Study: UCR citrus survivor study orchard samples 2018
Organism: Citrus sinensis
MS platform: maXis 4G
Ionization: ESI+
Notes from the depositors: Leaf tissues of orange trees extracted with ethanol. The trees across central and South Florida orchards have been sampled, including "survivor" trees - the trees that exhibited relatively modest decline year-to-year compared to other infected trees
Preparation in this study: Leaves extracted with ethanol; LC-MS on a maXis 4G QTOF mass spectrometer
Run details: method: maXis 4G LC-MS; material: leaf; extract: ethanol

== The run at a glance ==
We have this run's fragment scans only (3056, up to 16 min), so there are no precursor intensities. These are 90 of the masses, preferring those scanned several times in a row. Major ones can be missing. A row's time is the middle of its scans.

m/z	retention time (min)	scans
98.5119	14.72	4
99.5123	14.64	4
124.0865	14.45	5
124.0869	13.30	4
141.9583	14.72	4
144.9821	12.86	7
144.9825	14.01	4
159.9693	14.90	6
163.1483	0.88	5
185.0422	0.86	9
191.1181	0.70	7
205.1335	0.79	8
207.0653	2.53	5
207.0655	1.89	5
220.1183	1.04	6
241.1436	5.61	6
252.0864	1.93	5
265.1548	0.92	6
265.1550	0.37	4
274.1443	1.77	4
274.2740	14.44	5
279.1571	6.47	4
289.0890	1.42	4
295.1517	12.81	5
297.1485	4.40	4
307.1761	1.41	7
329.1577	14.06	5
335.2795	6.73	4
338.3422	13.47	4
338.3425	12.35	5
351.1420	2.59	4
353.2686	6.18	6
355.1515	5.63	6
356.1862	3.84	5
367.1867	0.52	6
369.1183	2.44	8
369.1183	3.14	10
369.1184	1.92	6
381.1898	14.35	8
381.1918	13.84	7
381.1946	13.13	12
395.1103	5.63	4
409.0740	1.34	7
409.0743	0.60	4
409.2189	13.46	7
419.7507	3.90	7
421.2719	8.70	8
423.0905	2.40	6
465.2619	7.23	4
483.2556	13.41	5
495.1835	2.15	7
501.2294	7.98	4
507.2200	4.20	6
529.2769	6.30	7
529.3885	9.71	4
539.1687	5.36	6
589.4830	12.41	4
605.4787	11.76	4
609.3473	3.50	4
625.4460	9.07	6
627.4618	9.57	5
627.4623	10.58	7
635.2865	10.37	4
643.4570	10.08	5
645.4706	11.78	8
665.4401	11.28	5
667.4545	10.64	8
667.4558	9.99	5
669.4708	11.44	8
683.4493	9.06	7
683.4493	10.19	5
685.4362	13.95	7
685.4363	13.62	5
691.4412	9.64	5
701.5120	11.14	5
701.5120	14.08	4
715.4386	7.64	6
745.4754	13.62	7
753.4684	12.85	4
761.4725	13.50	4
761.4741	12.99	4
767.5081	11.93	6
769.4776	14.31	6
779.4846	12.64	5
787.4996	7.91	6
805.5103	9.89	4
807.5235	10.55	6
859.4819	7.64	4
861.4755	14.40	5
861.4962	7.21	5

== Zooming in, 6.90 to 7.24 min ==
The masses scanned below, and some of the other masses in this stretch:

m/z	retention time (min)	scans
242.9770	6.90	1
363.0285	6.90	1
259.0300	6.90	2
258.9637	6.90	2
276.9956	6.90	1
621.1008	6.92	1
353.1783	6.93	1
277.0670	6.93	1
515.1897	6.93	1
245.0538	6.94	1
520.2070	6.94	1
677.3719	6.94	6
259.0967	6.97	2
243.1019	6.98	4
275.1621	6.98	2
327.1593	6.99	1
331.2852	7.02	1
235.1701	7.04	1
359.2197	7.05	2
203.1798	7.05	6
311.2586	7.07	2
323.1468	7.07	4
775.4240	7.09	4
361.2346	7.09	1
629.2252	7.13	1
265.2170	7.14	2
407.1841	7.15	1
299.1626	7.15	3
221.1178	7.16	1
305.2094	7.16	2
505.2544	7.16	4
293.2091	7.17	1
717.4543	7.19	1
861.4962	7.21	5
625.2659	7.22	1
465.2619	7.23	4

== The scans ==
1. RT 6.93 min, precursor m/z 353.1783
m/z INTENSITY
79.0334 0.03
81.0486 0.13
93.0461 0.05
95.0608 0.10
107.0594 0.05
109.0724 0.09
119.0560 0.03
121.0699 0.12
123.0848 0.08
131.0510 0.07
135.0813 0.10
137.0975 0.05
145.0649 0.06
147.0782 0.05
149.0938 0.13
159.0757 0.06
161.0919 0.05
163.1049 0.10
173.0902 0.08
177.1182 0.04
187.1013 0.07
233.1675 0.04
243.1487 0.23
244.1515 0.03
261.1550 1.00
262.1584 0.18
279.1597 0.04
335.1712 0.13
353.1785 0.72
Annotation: Low-mass fragments fit 159.0757 C6H11N2O3+, 135.0813 C9H11O+, 95.0608 C5H7N2+.

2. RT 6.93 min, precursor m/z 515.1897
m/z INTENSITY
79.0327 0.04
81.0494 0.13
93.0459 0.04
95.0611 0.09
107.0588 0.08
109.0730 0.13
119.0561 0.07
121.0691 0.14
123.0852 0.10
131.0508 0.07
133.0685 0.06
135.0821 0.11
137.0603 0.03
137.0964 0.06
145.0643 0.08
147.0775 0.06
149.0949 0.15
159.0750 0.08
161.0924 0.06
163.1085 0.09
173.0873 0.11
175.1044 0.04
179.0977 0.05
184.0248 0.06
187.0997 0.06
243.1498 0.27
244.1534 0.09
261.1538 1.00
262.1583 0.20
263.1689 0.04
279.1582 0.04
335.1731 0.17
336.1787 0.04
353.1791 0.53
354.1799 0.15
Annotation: Low-mass fragments fit 137.0964 C9H13O+, 95.0611 C5H7N2+.

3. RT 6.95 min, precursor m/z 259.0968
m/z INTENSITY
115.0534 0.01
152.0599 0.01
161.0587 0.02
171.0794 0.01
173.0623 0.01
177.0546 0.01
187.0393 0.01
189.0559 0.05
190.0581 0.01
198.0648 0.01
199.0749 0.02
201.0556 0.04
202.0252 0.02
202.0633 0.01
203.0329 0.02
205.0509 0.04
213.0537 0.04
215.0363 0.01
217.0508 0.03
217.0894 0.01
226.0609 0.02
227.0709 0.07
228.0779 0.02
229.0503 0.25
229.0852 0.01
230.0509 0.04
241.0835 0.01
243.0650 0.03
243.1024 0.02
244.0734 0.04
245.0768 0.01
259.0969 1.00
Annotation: Ion C15H15O4+, likely [M+H]+ of C15H14O4; structure open. Likely class: Coumarins and derivatives.
Chance of each structure for C15H14O4 [M+H]+: Xanthoxyletin, COc1c2c(cc3oc(=O)ccc13)OC(C)(C)C=C2, p=0.24; 5-Methoxyseselin, COc1cc2c(c3oc(=O)ccc13)C=CC(C)(C)O2, p=0.07; other, p=0.69
Peak formulas, by exact mass: 161.0587: C10H9O2+ (loss of C5H6O2); 177.0546: C10H9O3+ (loss of C5H6O); 187.0393: C11H7O3+ (loss of C4H8O); 199.0749: C13H11O2+ (loss of C2H4O2); 201.0556: C12H9O3+ (loss of C3H6O); 203.0329: C11H7O4+ (loss of C4H8); 213.0537: C13H9O3+ (loss of C2H6O); 227.0709: C14H11O3+ (loss of CH4O); 229.0503: C13H9O4+ (loss of C2H6); 229.0852: C14H13O3+ (loss of CH2O); 243.0650: C14H11O4+ (loss of CH4); 244.0734: C14H12O4+•; 259.0969: precursor

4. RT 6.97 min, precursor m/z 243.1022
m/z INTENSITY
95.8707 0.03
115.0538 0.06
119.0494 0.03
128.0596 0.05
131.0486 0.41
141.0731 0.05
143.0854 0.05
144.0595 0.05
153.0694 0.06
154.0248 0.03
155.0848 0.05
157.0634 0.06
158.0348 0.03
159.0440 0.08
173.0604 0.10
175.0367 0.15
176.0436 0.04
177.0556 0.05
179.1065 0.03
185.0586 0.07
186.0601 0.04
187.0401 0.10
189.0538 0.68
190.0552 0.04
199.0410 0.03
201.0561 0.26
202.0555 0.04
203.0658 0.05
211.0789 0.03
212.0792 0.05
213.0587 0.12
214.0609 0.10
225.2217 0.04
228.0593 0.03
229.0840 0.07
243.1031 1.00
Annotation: Ion formula C15H15O3+; adduct and structure open.
Peak formulas, by exact mass: 115.0538: C9H7+; 119.0494: C8H7O+; 131.0486: C9H7O+; 143.0854: C11H11+; 153.0694: C12H9+ (loss of C3H6O3); 155.0848: C12H11+ (loss of C3H4O3); 159.0440: C10H7O2+ (loss of C5H8O); 173.0604: C11H9O2+ (loss of C4H6O); 177.0556: C10H9O3+ (loss of C5H6); 185.0586: C12H9O2+ (loss of C3H6O); 189.0538: C11H9O3+ (loss of C4H6); 243.1031: precursor

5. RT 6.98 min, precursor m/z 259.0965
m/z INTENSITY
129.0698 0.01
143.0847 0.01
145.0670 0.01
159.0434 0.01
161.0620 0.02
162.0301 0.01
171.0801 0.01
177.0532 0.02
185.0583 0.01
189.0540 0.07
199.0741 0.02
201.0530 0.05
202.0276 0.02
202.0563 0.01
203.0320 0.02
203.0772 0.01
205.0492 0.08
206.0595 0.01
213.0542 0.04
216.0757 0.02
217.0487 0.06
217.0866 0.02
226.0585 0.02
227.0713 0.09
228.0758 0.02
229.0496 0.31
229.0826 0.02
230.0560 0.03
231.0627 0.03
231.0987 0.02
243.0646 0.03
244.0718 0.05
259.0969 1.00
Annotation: Ion C15H15O4+, likely [M+H]+ of C15H14O4; structure open.
Chance of each structure for C15H14O4 [M+H]+: Xanthoxyletin, COc1c2c(cc3oc(=O)ccc13)OC(C)(C)C=C2, p=0.24; 5-Methoxyseselin, COc1cc2c(c3oc(=O)ccc13)C=CC(C)(C)O2, p=0.07; other, p=0.69
Peak formulas, by exact mass: 159.0434: C10H7O2+; 189.0540: C11H9O3+ (loss of C4H6O); 205.0492: C11H9O4+ (loss of C4H6); 213.0542: C13H9O3+ (loss of C2H6O); 217.0487: C12H9O4+ (loss of C3H6); 217.0866: C13H13O3+ (loss of C2H2O); 227.0713: C14H11O3+ (loss of CH4O); 229.0496: C13H9O4+ (loss of C2H6); 230.0560: C13H10O4+•; 243.0646: C14H11O4+ (loss of CH4); 244.0718: C14H12O4+•; 259.0969: precursor

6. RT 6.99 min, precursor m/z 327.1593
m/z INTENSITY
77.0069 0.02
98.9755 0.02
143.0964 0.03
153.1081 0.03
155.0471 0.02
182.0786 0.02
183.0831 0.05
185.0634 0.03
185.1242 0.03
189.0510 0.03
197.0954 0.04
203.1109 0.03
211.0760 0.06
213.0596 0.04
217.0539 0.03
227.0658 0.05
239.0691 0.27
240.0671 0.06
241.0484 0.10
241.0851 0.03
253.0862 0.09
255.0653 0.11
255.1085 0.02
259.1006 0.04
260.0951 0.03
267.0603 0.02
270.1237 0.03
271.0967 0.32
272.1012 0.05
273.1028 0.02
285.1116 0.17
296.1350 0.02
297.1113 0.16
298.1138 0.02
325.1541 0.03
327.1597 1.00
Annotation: Ion formula C20H23O4+; adduct and structure open.
Peak formulas, by exact mass: 197.0954: C14H13O+; 211.0760: C14H11O2+; 239.0691: C15H11O3+ (loss of C5H12O); 241.0484: C14H9O4+ (loss of C6H14); 241.0851: C15H13O3+ (loss of C5H10O); 253.0862: C16H13O3+ (loss of C4H10O); 255.0653: C15H11O4+ (loss of C5H12); 271.0967: C16H15O4+ (loss of C4H8); 285.1116: C17H17O4+ (loss of C3H6); 297.1113: C18H17O4+ (loss of C2H6)

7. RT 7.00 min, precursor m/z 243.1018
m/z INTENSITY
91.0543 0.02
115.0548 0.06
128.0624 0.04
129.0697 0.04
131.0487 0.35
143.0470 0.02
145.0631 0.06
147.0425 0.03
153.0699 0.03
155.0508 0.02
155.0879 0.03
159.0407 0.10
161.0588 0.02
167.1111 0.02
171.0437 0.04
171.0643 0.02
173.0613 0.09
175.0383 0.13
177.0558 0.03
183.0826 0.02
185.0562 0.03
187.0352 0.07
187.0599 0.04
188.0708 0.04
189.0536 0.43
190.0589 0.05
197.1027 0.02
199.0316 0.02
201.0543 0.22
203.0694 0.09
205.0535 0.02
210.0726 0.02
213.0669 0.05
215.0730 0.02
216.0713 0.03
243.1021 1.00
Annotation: Ion formula C15H15O3+; adduct and structure open.
Peak formulas, by exact mass: 91.0543: C7H7+; 115.0548: C9H7+; 129.0697: C10H9+; 131.0487: C9H7O+; 153.0699: C12H9+ (loss of C3H6O3); 161.0588: C10H9O2+ (loss of C5H6O); 171.0437: C11H7O2+ (loss of C4H8O); 175.0383: C10H7O3+ (loss of C5H8); 189.0536: C11H9O3+ (loss of C4H6); 201.0543: C12H9O3+ (loss of C3H6); 203.0694: C12H11O3+ (loss of C3H4); 243.1021: precursor

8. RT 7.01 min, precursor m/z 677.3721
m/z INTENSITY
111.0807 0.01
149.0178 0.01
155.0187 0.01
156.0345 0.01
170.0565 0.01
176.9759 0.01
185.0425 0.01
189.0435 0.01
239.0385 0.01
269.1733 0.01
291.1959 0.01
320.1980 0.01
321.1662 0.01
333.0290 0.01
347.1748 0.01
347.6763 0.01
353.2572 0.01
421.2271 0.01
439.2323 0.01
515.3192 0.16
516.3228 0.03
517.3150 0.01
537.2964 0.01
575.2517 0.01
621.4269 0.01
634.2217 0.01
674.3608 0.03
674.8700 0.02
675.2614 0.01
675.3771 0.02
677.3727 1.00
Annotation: Best ion formula, uncertain: C31H58NaO14+. This scan alone may not settle the call.
Peak formulas, by exact mass: 185.0425: C6H10NaO5+; 321.1662: C16H26NaO5+; 439.2323: C21H36NaO8+; 515.3192: C25H48NaO9+; 677.3727: precursor

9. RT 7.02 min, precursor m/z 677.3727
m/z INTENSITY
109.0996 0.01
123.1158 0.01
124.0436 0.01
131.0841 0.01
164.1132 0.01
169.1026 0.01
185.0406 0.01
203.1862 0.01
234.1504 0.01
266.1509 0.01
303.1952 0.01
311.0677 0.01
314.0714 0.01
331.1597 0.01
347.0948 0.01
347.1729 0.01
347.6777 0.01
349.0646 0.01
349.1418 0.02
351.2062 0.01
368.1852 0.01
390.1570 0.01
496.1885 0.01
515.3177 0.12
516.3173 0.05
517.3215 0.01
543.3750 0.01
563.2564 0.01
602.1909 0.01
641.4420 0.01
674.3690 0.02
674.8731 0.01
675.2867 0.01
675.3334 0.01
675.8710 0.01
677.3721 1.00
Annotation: Best ion formula, uncertain: C31H58NaO14+.
Peak formulas, by exact mass: 303.1952: C19H27O3+; 331.1597: C12H27O10+; 347.0948: C12H20NaO10+; 515.3177: C25H48NaO9+; 543.3750: C26H55O11+; 677.3721: precursor

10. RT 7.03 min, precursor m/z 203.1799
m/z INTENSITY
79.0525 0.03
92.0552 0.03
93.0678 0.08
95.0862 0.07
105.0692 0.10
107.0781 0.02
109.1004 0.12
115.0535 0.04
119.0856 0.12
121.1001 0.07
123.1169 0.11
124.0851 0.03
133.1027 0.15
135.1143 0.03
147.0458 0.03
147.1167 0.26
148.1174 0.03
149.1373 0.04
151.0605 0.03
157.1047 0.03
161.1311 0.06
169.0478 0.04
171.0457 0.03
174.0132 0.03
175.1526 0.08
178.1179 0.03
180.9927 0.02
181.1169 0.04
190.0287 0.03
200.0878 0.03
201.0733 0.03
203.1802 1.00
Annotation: Ion formula C15H23+; adduct and structure open. This scan alone may not settle the call.

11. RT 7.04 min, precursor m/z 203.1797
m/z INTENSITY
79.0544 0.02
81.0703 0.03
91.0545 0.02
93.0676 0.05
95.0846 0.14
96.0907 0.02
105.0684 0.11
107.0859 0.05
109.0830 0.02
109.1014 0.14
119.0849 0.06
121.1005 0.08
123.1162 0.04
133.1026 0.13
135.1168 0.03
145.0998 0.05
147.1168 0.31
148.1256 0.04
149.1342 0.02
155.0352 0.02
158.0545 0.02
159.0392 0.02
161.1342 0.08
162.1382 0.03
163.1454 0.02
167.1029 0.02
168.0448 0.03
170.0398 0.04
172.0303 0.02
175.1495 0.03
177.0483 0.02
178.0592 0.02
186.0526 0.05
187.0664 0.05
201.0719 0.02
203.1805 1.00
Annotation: Ion C15H23+, likely [M+H-H2O]+ of C15H24O; structure open. This scan alone may not settle the call.
Peak formulas, by exact mass: 79.0544: C6H7+; 81.0703: C6H9+; 91.0545: C7H7+; 95.0846: C7H11+; 107.0859: C8H11+ (loss of C7H12); 109.1014: C8H13+ (loss of C7H10); 119.0849: C9H11+ (loss of C6H12); 121.1005: C9H13+ (loss of C6H10); 123.1162: C9H15+ (loss of C6H8); 135.1168: C10H15+ (loss of C5H8); 147.1168: C11H15+ (loss of C4H8); 203.1805: precursor

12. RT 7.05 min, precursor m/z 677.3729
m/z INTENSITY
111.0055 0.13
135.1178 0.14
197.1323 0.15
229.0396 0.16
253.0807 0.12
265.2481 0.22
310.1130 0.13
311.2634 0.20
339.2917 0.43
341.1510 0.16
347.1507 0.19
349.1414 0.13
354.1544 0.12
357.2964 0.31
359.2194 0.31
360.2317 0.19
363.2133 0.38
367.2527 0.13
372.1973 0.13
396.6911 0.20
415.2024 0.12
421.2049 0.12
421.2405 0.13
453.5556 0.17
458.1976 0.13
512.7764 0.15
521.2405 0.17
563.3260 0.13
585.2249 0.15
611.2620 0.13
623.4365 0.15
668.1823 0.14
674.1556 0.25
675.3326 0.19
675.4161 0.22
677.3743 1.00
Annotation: Best ion formula, uncertain: C31H58NaO14+. This scan alone may not settle the call.

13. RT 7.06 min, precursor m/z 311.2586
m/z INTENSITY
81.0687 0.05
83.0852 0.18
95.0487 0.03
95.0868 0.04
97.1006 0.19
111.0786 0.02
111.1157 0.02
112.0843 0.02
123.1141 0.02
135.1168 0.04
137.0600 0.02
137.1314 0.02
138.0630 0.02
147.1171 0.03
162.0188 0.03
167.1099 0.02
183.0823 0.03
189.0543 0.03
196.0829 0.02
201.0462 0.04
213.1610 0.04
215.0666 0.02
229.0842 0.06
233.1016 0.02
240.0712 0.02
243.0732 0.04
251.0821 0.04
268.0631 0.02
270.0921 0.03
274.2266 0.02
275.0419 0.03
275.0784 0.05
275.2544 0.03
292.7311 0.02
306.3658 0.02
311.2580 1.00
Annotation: Ion formula C19H35O3+; adduct and structure open. Possibly formed in the source.

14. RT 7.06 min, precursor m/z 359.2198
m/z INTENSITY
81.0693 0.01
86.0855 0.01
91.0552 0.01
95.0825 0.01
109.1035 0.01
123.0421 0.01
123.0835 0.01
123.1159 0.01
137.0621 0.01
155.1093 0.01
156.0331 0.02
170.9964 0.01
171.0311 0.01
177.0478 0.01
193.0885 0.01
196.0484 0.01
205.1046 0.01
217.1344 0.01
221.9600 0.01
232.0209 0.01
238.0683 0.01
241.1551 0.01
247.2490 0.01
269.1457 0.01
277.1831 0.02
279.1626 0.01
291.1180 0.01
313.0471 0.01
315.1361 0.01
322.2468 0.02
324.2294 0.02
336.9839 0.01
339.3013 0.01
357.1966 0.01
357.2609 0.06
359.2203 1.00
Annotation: Best ion formula, uncertain: C20H32NaO4+.

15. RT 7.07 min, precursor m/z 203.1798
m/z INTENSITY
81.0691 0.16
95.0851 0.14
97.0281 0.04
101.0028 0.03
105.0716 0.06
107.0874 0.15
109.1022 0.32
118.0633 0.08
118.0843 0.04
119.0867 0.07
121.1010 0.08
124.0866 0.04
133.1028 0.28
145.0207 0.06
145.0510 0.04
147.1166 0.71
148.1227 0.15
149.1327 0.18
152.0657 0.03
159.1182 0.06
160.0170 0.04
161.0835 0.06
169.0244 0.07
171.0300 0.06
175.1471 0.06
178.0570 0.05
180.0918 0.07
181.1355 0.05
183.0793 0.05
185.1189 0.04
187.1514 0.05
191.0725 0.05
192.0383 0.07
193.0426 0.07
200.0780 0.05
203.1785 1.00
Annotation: Ion formula C15H23+; adduct and structure open.
Peak formulas, by exact mass: 81.0691: C6H9+; 95.0851: C7H11+; 121.1010: C9H13+ (loss of C6H10); 147.1166: C11H15+ (loss of C4H8); 149.1327: C11H17+ (loss of C4H6); 175.1471: C13H19+ (loss of C2H4); 203.1785: precursor

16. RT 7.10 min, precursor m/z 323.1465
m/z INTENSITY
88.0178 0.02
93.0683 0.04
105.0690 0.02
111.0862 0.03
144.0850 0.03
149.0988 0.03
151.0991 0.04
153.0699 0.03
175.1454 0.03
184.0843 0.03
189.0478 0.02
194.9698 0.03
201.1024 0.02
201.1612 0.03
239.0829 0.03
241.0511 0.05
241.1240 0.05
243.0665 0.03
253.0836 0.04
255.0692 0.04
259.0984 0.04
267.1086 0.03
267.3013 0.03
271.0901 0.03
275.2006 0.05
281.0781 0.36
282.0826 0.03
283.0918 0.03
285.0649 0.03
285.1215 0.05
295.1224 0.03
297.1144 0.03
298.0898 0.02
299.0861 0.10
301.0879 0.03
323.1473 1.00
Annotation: Best ion formula, uncertain: C15H24NaO6+. Possibly formed in the source.

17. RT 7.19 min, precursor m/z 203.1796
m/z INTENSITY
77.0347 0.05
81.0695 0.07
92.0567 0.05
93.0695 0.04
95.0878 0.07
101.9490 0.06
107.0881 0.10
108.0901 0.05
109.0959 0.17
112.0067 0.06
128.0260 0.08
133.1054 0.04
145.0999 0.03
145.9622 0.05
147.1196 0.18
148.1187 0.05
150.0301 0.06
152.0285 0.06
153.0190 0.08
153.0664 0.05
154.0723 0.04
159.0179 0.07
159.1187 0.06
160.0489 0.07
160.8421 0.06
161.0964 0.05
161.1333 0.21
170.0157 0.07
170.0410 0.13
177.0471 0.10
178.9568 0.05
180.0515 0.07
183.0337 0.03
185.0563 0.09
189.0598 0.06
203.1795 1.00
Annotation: Ion formula C15H23+; adduct and structure open. This scan alone may not settle the call.

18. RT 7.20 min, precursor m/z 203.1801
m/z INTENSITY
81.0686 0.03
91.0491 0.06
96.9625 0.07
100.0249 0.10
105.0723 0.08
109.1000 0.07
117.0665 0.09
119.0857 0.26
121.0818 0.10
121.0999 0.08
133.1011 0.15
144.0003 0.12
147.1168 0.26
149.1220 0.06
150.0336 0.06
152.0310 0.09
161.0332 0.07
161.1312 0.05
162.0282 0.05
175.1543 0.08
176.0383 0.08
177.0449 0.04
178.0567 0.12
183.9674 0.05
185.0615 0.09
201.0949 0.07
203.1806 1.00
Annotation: Ion formula C15H23+; adduct and structure open.

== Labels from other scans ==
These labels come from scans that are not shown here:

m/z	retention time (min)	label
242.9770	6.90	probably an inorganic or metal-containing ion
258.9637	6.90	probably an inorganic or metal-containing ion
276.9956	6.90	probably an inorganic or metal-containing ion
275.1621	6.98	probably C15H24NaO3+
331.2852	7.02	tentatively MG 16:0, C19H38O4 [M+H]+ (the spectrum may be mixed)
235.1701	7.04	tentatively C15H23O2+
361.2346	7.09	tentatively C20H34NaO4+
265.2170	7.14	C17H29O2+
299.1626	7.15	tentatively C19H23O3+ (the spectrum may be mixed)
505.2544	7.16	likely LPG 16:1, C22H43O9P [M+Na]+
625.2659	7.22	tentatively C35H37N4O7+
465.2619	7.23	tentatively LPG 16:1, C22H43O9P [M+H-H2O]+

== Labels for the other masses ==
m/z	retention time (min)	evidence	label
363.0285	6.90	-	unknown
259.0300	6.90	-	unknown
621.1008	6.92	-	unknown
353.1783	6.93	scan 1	unknown
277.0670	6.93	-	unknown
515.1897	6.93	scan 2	unknown
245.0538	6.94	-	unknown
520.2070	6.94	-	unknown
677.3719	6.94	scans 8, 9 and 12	tentatively C31H58NaO14+
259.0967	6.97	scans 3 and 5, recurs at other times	probably C15H14O4 [M+H]+ (perhaps background, or a peak's tail)
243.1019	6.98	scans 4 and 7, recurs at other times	C15H15O3+ (perhaps background, or a peak's tail)
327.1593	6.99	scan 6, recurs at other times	C20H23O4+ (perhaps background, or a peak's tail)
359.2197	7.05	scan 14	tentatively C20H32NaO4+
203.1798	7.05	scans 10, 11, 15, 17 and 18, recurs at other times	probably C15H24O [M+H-H2O]+ (perhaps background, or a peak's tail)
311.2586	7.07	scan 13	probably C19H35O3+
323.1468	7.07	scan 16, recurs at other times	tentatively C15H24NaO6+ (perhaps background, or a peak's tail)
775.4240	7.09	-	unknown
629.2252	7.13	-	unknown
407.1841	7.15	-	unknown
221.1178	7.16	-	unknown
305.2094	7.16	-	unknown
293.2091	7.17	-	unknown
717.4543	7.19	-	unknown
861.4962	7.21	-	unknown